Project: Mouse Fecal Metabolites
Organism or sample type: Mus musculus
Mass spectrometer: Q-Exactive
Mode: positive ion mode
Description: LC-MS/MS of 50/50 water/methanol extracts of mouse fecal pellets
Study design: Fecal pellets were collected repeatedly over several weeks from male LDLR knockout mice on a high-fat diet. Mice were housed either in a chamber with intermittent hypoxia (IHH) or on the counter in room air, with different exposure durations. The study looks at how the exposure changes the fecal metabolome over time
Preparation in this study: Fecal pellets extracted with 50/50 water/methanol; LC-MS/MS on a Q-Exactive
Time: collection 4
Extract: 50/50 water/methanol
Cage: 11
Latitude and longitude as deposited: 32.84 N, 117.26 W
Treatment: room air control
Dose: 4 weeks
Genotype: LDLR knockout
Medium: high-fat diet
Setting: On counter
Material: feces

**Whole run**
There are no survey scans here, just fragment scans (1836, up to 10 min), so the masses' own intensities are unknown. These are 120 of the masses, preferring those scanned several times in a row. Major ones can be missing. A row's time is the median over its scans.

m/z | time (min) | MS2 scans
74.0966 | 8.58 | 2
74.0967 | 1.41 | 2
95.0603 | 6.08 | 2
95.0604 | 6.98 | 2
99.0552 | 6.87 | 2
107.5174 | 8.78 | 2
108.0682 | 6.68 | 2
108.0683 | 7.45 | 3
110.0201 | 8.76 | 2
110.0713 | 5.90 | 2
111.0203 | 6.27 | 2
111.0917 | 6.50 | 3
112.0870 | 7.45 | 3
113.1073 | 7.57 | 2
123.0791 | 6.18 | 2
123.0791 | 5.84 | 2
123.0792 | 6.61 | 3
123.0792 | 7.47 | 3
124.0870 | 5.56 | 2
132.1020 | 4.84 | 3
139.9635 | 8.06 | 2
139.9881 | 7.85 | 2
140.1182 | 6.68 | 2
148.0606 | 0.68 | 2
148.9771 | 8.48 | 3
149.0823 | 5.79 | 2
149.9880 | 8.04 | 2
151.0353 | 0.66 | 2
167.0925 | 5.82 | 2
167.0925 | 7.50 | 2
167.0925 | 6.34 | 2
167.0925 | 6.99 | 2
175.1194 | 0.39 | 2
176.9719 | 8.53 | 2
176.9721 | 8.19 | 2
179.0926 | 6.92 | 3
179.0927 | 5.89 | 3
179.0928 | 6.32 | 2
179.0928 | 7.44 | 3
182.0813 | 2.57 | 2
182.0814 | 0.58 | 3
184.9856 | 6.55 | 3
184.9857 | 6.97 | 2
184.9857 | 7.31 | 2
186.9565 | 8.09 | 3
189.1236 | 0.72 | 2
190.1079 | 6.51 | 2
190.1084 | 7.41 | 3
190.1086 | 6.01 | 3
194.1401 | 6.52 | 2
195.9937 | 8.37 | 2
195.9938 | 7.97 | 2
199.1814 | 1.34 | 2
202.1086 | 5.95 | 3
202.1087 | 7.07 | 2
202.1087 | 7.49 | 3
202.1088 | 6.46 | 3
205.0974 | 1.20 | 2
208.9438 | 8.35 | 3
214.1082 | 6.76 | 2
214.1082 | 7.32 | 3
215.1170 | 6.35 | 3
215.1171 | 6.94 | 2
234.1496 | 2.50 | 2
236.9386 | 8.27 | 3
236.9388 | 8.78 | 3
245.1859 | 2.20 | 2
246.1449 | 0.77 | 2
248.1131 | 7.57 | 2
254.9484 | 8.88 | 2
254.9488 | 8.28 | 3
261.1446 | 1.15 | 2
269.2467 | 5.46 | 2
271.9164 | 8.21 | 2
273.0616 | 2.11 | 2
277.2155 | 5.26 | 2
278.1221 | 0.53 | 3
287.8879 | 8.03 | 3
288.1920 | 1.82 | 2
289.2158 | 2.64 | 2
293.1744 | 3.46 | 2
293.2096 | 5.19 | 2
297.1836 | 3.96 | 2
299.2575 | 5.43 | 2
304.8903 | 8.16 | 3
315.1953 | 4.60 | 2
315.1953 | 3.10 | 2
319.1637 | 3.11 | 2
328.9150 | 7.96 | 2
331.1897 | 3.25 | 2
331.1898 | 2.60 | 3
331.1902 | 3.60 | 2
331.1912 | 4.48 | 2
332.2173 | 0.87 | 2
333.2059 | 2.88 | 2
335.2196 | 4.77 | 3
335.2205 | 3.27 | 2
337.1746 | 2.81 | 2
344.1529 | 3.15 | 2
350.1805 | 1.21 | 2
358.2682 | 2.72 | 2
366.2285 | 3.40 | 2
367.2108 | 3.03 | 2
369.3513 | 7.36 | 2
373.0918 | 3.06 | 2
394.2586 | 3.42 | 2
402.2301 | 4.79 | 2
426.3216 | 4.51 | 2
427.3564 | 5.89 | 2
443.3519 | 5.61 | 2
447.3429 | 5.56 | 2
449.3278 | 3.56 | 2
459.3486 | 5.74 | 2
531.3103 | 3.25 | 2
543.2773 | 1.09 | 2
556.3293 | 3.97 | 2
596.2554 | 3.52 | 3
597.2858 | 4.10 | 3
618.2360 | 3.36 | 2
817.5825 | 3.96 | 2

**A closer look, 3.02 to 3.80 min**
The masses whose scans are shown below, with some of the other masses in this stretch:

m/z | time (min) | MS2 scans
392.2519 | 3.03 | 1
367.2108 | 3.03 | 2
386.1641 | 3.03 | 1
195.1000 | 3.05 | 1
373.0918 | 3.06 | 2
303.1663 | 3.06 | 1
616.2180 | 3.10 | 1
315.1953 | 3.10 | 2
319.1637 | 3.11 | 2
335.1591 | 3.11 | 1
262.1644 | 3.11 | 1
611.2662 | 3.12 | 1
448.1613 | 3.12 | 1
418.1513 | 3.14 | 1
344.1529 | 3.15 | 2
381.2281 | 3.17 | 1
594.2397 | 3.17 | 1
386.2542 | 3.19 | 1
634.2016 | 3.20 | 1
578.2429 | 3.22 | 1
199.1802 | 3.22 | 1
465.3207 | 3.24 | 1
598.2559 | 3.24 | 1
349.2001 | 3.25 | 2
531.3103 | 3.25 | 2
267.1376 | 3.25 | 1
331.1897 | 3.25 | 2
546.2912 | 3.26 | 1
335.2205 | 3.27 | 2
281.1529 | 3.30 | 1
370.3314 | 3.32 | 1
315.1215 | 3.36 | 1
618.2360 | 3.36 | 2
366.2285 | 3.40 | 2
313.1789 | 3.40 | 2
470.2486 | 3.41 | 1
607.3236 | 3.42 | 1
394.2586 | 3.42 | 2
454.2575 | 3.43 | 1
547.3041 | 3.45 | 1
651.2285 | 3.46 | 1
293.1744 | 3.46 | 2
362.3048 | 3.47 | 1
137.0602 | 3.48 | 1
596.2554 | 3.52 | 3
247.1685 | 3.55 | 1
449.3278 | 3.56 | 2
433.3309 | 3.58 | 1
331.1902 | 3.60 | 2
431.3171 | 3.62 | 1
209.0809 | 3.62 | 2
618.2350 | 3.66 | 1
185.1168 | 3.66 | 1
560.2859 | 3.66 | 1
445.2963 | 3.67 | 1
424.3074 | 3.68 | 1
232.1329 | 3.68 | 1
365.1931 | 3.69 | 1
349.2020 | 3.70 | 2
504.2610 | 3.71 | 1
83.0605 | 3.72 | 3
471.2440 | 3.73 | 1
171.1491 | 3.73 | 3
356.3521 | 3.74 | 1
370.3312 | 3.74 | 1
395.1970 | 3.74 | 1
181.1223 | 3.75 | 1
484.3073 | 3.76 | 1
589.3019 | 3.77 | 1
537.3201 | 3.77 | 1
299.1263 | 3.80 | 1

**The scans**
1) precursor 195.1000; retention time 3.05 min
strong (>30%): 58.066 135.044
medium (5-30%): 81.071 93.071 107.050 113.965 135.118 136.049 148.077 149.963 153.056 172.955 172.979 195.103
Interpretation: Ion formula probably C11H15O3+. Another ion of the same compound would help confirm this.

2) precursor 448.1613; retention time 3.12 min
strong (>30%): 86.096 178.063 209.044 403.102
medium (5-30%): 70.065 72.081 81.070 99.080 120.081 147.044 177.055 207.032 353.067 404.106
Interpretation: Precursor loses C2H7N to 403.102. Small ions: 120.081 C8H10N+, 86.096 C5H12N+, 81.070 C6H9+, 72.081 C4H10N+, 70.065 C4H8N+. Possible markers: 120.081 (phenylalanine immonium), 86.096 (leucine or isoleucine immonium), 70.065 (proline immonium). No formula scored well. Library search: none.

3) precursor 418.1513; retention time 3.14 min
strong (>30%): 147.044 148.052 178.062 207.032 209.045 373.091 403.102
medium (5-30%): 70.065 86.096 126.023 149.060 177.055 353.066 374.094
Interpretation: Small ions: 86.096 C5H12N+, 70.065 C4H8N+. Possible markers: 86.096 (leucine or isoleucine immonium), 70.065 (proline immonium). No formula scored well. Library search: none.

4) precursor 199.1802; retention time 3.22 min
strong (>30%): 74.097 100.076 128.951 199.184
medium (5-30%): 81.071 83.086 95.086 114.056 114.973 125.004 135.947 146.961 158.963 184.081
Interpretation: Likely formula C11H22N2O ([M+H]+, ion C11H23N2O+). Likely class: Organic carbonic acids and derivatives.
Peak formulas, by exact mass:
- 100.076 C5H10NO+
- 95.086 C7H11+
- 83.086 C6H11+
- 81.071 C6H9+
- 74.097 C4H12N+
Candidates for C11H22N2O [M+H]+, with the chance of each:
- 3-cyclohexyl-1,1-diethylurea, CCN(CC)C(=O)NC1CCCCC1, p=45%
- something else, p=55%

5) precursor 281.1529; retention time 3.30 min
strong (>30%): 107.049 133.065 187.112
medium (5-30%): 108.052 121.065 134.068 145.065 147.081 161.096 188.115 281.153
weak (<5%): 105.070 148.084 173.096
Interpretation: The ion is C19H21O2+.
Peak formulas, by exact mass:
- 281.153 precursor
- 187.112 C13H15O+
- 161.096 C11H13O+
- 147.081 C10H11O+
- 145.065 C10H9O+
- 133.065 C9H9O+
- 121.065 C8H9O+
- 107.049 C7H7O+

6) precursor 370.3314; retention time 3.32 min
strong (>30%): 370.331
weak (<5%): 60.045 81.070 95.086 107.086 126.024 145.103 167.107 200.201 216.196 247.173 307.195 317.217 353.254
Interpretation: The ion is C22H44NO3+.
Peak formulas, by exact mass:
- 370.331 precursor
- 216.196 C12H26NO2+
- 200.201 C12H26NO+
- 167.107 C10H15O2+
- 107.086 C8H11+
- 95.086 C7H11+
- 81.070 C6H9+
- 60.045 C2H6NO+

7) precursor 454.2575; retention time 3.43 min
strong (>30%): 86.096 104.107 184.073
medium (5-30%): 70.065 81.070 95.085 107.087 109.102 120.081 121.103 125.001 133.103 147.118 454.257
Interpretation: Likely formula C20H40NO8P ([M+H]+, ion C20H41NO8P+). Likely class: Glycerophospholipids.
Peak formulas, by exact mass:
- 454.257 precursor
- 184.073 C5H15NO4P+
- 120.081 C8H10N+
- 107.087 C8H11+
- 104.107 C5H14NO+
- 95.085 C7H11+
- 86.096 C5H12N+
- 81.070 C6H9+
- 70.065 C4H8N+

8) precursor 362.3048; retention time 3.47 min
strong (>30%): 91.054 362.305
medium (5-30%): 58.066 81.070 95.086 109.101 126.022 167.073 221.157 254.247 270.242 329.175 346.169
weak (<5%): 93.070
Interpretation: The ion is C23H40NO2+.
Peak formulas, by exact mass:
- 362.305 precursor
- 270.242 C16H32NO2+
- 254.247 C16H32NO+
- 109.101 C8H13+
- 95.086 C7H11+
- 93.070 C7H9+
- 91.054 C7H7+
- 81.070 C6H9+
- 58.066 C3H8N+

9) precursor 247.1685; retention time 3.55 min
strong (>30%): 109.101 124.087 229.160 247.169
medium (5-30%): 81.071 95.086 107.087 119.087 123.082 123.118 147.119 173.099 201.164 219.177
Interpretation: The ion is C16H23O2+.
Peak formulas, by exact mass:
- 247.169 precursor
- 229.160 C16H21O+
- 201.164 C15H21+
- 109.101 C8H13+
- 95.086 C7H11+
- 81.071 C6H9+

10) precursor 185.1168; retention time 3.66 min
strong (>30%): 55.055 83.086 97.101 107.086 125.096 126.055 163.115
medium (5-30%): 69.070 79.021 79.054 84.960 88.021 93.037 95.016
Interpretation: The ion is C10H17O3+.
Peak formulas, by exact mass:
- 125.096 C8H13O+
- 107.086 C8H11+
- 97.101 C7H13+
- 83.086 C6H11+
- 79.054 C6H7+
- 69.070 C5H9+
- 55.055 C4H7+
Candidates for C10H18O4 [M+H-H2O]+, with the chance of each:
- COC(=O)CCCCCCCC(=O)O, p=22%
- something else, p=78%

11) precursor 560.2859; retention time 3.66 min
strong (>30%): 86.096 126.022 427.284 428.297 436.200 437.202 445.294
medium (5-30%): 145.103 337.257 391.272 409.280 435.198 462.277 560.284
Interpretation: Likely formula C27H45NO9S ([M+H]+, ion C27H46NO9S+). A better scan would help confirm this.
Peak formulas, by exact mass:
- 560.284 precursor
- 436.200 C19H34NO8S+
- 391.272 C23H37NO4+•
- 126.022 C2H8NO3S+
- 86.096 C5H12N+

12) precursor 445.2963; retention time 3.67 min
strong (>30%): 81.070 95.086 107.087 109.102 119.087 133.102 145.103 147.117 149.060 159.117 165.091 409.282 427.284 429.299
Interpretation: Precursor loses H2O to 427.284. Small ions: 159.117 C12H15+, 147.117 C11H15+, 133.102 C10H13+, 95.086 C7H11+, 81.070 C6H9+. No formula scored well. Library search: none.

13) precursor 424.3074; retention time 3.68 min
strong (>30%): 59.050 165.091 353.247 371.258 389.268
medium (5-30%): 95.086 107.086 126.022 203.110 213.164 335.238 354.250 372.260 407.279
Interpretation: Likely 3-alpha-7-beta-12-keto, CC(CCC(=O)O)C1CCC2C3C(O)CC4CC(O)CCC4(C)C3CC(=O)C12C or a close isomer (C24H38O5, [M+NH4]+).
Peak formulas, by exact mass:
- 407.279 C24H39O5+
- 389.268 C24H37O4+
- 371.258 C24H35O3+
- 353.247 C24H33O2+
- 335.238 C24H31O+
- 213.164 C16H21+
- 165.091 C10H13O2+
- 107.086 C8H11+
- 95.086 C7H11+
- 59.050 C3H7O+
Candidates for C24H38O5 [M+NH4]+, with the chance of each:
- 3-alpha-7-beta-12-keto, CC(CCC(=O)O)C1CCC2C3C(O)CC4CC(O)CCC4(C)C3CC(=O)C12C, p=40%
- 3alpha,12beta-Dihydroxy-11-oxo-5beta-cholan-24-oic Acid, CC(CCC(=O)O)C1CCC2C3CCC4CC(O)CCC4(C)C3C(=O)C(O)C12C, p=10%
- CC(CCC(=O)O)C1CCC2C3OC(=O)CC4CC(O)CCC4(C)C3CCC12C, p=4%
- something else, p=46%

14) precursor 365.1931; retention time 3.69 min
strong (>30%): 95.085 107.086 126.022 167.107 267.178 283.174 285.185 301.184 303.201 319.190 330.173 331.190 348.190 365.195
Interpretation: Ion formula probably C20H29O6+.

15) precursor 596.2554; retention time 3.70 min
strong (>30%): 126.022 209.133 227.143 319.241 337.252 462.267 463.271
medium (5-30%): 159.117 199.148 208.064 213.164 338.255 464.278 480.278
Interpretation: [M+H]+ of C26H45NO10S2; a weak lead is 3-Sulfocholyltaurine, CC(CCC(=O)NCCS(=O)(=O)O)C1CCC2C3C(O)CC4CC(OS(=O)(=O)O)CCC4(C)C3CC(O)C12C or something close to it.
Peak formulas, by exact mass:
- 462.267 C22H40NO9+
- 337.252 C24H33O+
- 319.241 C24H31+
- 227.143 C16H19O+
- 213.164 C16H21+
- 209.133 C16H17+
- 208.064 C7H14NO4S+
- 199.148 C15H19+
- 159.117 C12H15+
- 126.022 C2H8NO3S+
Candidates for C26H45NO10S2 [M+H]+, with the chance of each:
- 3-Sulfocholyltaurine, CC(CCC(=O)NCCS(=O)(=O)O)C1CCC2C3C(O)CC4CC(OS(=O)(=O)O)CCC4(C)C3CC(O)C12C, p=40%
- CC(CCC(=O)NCCS(=O)(=O)O)C1CCC2C3C(OS(=O)(=O)O)CC4CC(O)CCC4(C)C3CC(O)C12C, p=13%
- CC(CCC(=O)NCCS(=O)(=O)O)C1CCC2C3C(OS(=O)(=O)O)C(O)C4CC(O)CCC4(C)C3CCC12C, p=6%
- something else, p=41%

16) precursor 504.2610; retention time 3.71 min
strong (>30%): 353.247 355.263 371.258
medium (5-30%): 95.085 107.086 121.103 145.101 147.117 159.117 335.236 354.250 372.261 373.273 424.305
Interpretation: The ion is C24H42NO8S+. A better scan would help confirm this.

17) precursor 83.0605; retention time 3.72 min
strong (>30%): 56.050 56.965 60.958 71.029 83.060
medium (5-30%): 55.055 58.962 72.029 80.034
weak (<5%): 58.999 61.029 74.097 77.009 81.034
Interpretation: The ion is C4H7N2+. A better scan would help confirm this. Some main peaks are unassigned, so the spectrum may be mixed.

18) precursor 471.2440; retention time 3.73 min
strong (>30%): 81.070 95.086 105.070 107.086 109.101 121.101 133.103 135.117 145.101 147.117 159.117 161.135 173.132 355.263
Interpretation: Small ions: 173.132 C13H17+, 159.117 C12H15+, 147.117 C11H15+, 145.101 C11H13+, 135.117 C10H15+, 121.101 C9H13+, 109.101 C8H13+, 107.086 C8H11+, 105.070 C8H9+, 95.086 C7H11+, 81.070 C6H9+. No formula scored well. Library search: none.

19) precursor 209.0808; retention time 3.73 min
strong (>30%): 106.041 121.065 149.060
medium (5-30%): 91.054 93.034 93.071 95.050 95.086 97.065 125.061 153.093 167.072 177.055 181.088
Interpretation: The ion is C11H13O4+.
Peak formulas, by exact mass:
- 177.055 C10H9O3+
- 149.060 C9H9O2+
- 121.065 C8H9O+
- 106.041 C7H6O+•
- 97.065 C6H9O+
- 95.086 C7H11+
- 95.050 C6H7O+
- 93.071 C7H9+
- 93.034 C6H5O+
- 91.054 C7H7+

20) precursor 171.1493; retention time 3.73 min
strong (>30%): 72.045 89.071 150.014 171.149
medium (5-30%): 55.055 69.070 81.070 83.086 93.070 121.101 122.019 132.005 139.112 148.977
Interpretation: Tentatively 3-Cyclohexyl-1,1-dimethylurea, CN(C)C(=O)NC1CCCCC1 (C9H18N2O, [M+H]+).
Peak formulas, by exact mass:
- 171.149 precursor
- 93.070 C7H9+
- 89.071 C3H9N2O+
- 83.086 C6H11+
- 81.070 C6H9+
- 72.045 C3H6NO+
- 69.070 C5H9+
- 55.055 C4H7+
Candidates for C9H18N2O [M+H]+, with the chance of each:
- 3-Cyclohexyl-1,1-dimethylurea, CN(C)C(=O)NC1CCCCC1, p=61%
- something else, p=39%

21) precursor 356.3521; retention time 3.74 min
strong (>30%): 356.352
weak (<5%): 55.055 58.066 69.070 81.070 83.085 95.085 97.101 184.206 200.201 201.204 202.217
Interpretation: Ion formula probably C22H46NO2+.
Peak formulas, by exact mass:
- 356.352 precursor
- 202.217 C12H28NO+
- 200.201 C12H26NO+
- 184.206 C12H26N+
- 97.101 C7H13+
- 95.085 C7H11+
- 83.085 C6H11+
- 81.070 C6H9+
- 69.070 C5H9+
- 58.066 C3H8N+
- 55.055 C4H7+

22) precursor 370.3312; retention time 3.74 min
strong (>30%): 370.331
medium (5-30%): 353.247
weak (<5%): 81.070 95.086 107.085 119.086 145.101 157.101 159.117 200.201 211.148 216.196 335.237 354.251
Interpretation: Small ions: 159.117 C12H15+, 157.101 C12H13+, 145.101 C11H13+, 119.086 C9H11+, 107.085 C8H11+, 95.086 C7H11+, 81.070 C6H9+. No formula scored well. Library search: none.

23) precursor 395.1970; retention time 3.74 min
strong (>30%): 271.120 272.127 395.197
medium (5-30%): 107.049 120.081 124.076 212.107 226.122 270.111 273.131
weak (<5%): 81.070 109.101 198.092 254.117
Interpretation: Ion formula probably C23H27N2O4+.
Peak formulas, by exact mass:
- 395.197 precursor
- 272.127 C16H18NO3+
- 271.120 C16H17NO3+•
- 270.111 C16H16NO3+
- 226.122 C15H16NO+
- 212.107 C14H14NO+
- 198.092 C13H12NO+
- 124.076 C7H10NO+
- 120.081 C8H10N+
- 107.049 C7H7O+

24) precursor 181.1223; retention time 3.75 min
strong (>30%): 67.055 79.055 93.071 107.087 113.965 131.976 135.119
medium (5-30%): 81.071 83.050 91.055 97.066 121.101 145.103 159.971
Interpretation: The ion is C11H17O2+.

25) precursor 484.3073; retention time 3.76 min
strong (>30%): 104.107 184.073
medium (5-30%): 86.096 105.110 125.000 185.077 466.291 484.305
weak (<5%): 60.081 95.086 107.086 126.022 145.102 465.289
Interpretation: Tentatively the lipid LPC 14:0;O (C22H46NO8P, [M+H]+).
Peak formulas, by exact mass:
- 484.305 precursor
- 466.291 C22H45NO7P+
- 184.073 C5H15NO4P+
- 125.000 C2H6O4P+
- 104.107 C5H14NO+
- 86.096 C5H12N+
- 60.081 C3H10N+

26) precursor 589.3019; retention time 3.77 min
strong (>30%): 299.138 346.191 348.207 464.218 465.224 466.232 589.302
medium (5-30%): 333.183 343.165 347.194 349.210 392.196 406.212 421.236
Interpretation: Likely formula C33H40N4O6 ([M+H]+, ion C33H41N4O6+). Likely class: Tetrapyrroles and derivatives.
Peak formulas, by exact mass:
- 589.302 precursor
- 466.232 C26H32N3O5+
- 465.224 C26H31N3O5+•
- 464.218 C26H30N3O5+
- 406.212 C24H28N3O3+
- 392.196 C23H26N3O3+
- 348.207 C22H26N3O+
- 346.191 C22H24N3O+
- 343.165 C19H23N2O4+
- 299.138 C17H19N2O3+
Candidates for C33H40N4O6 [M+H]+, with the chance of each:
- CC=C1C(=CC2=NC(=Cc3[nH]c(CC4NC(=O)C(CC)=C4C)c(C)c3CCC(=O)O)C(CCC(=O)O)=C2C)NC(=O)C1C (in silico), p=13%
- something else, p=87%

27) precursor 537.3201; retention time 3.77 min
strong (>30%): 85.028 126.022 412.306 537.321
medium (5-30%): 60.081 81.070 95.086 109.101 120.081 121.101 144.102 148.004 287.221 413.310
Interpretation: Likely formula C25H48N2O8S ([M+H]+, ion C25H49N2O8S+).
Peak formulas, by exact mass:
- 537.321 precursor
- 412.306 C23H42NO5+
- 287.221 C16H31O4+
- 144.102 C7H14NO2+
- 126.022 C2H8NO3S+
- 121.101 C9H13+
- 120.081 C8H10N+
- 109.101 C8H13+
- 95.086 C7H11+
- 85.028 C4H5O2+
- 81.070 C6H9+
- 60.081 C3H10N+
Candidates for C25H48N2O8S [M+H]+, with the chance of each:
- C[N+](C)(C)CC(CC(=O)[O-])OC(=O)CCCCCCCCCCCCCCC(=O)NCCS(=O)(=O)O (in silico), p=22%
- something else, p=78%

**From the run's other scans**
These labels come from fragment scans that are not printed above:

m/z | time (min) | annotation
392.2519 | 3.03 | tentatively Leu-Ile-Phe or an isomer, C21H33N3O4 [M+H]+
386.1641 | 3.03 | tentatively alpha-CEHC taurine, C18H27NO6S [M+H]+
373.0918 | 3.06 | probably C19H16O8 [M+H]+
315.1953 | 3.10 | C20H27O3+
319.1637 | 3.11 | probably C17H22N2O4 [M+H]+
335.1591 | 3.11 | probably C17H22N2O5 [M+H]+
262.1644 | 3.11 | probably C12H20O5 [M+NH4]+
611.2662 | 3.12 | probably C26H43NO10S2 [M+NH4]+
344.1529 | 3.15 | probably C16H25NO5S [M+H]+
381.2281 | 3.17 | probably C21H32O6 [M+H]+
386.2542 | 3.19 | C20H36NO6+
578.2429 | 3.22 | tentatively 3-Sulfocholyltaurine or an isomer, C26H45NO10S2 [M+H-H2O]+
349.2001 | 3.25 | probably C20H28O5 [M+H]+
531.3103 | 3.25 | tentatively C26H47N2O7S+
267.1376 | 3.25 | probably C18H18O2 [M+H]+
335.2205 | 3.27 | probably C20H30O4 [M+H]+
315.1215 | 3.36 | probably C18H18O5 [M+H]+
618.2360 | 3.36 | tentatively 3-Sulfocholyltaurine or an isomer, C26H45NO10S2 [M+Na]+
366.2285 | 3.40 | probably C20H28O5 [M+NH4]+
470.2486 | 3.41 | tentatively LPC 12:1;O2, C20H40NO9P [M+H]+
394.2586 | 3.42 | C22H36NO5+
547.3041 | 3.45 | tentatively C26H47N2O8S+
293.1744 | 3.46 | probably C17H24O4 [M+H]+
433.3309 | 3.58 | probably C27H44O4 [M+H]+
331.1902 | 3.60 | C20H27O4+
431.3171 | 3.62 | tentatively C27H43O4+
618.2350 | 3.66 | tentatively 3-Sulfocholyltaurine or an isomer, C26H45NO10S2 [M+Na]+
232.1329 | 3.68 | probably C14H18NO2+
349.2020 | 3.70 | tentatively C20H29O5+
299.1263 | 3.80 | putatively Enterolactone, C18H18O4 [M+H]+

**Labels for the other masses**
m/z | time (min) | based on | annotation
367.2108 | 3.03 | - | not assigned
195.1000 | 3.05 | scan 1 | tentatively C11H15O3+
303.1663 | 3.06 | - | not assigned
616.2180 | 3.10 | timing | probably [M+Na]+ of the molecule that gives 611.2662 (C26H43NO10S2)
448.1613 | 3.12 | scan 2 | not assigned
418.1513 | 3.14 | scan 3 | not assigned
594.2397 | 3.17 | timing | probably [M+H]+ of the molecule that gives 611.2662 (C26H43NO10S2)
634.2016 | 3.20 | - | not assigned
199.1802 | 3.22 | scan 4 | probably C11H22N2O [M+H]+
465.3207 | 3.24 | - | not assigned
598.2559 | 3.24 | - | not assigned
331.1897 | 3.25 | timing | probably [M+H-H2O]+ of the molecule that gives 349.2001 (C20H28O5)
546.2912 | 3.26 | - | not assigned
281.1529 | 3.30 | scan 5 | C19H21O2+
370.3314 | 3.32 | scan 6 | C22H44NO3+
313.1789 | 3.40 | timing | probably [M+H-2H2O]+ of the molecule that gives 366.2285 (C20H28O5)
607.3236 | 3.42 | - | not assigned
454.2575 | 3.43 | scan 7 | probably C20H40NO8P [M+H]+
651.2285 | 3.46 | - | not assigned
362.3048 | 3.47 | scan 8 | C23H40NO2+
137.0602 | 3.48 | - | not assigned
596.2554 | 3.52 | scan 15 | tentatively 3-Sulfocholyltaurine or an isomer, C26H45NO10S2 [M+H]+
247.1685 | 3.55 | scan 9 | C16H23O2+
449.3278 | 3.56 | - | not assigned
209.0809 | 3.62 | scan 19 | C11H13O4+
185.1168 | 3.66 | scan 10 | C10H17O3+
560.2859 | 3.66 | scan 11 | probably C27H45NO9S [M+H]+
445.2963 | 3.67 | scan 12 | not assigned
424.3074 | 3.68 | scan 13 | likely 3-alpha-7-beta-12-keto or an isomer, C24H38O5 [M+NH4]+
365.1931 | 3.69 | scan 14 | tentatively C20H29O6+
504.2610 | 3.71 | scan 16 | probably C24H42NO8S+
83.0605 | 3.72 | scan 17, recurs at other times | probably C4H7N2+ (the spectrum may be mixed) (perhaps background, or a peak's tail)
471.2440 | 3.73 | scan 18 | not assigned
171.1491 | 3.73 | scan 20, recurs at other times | tentatively 3-Cyclohexyl-1,1-dimethylurea, C9H18N2O [M+H]+ (perhaps background, or a peak's tail)
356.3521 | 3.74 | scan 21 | tentatively C22H46NO2+
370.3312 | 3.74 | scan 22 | not assigned
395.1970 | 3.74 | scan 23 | tentatively C23H27N2O4+
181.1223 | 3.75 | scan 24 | probably C11H17O2+
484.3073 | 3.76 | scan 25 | tentatively LPC 14:0;O, C22H46NO8P [M+H]+
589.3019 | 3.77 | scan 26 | probably C33H40N4O6 [M+H]+
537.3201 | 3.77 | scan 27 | probably C25H48N2O8S [M+H]+

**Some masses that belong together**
- At 3.12 min, 3 masses probably come from one molecule, C26H43NO10S2: 611.2662 [M+NH4]+, 594.2397 [M+H]+ and 616.2180 [M+Na]+.
- At 3.25 min, 2 masses probably come from one molecule, C20H28O5: 349.2001 [M+H]+ and 331.1897 [M+H-H2O]+.
- At 3.40 min, 2 masses probably come from one molecule, C20H28O5: 366.2285 [M+NH4]+ and 313.1789 [M+H-2H2O]+.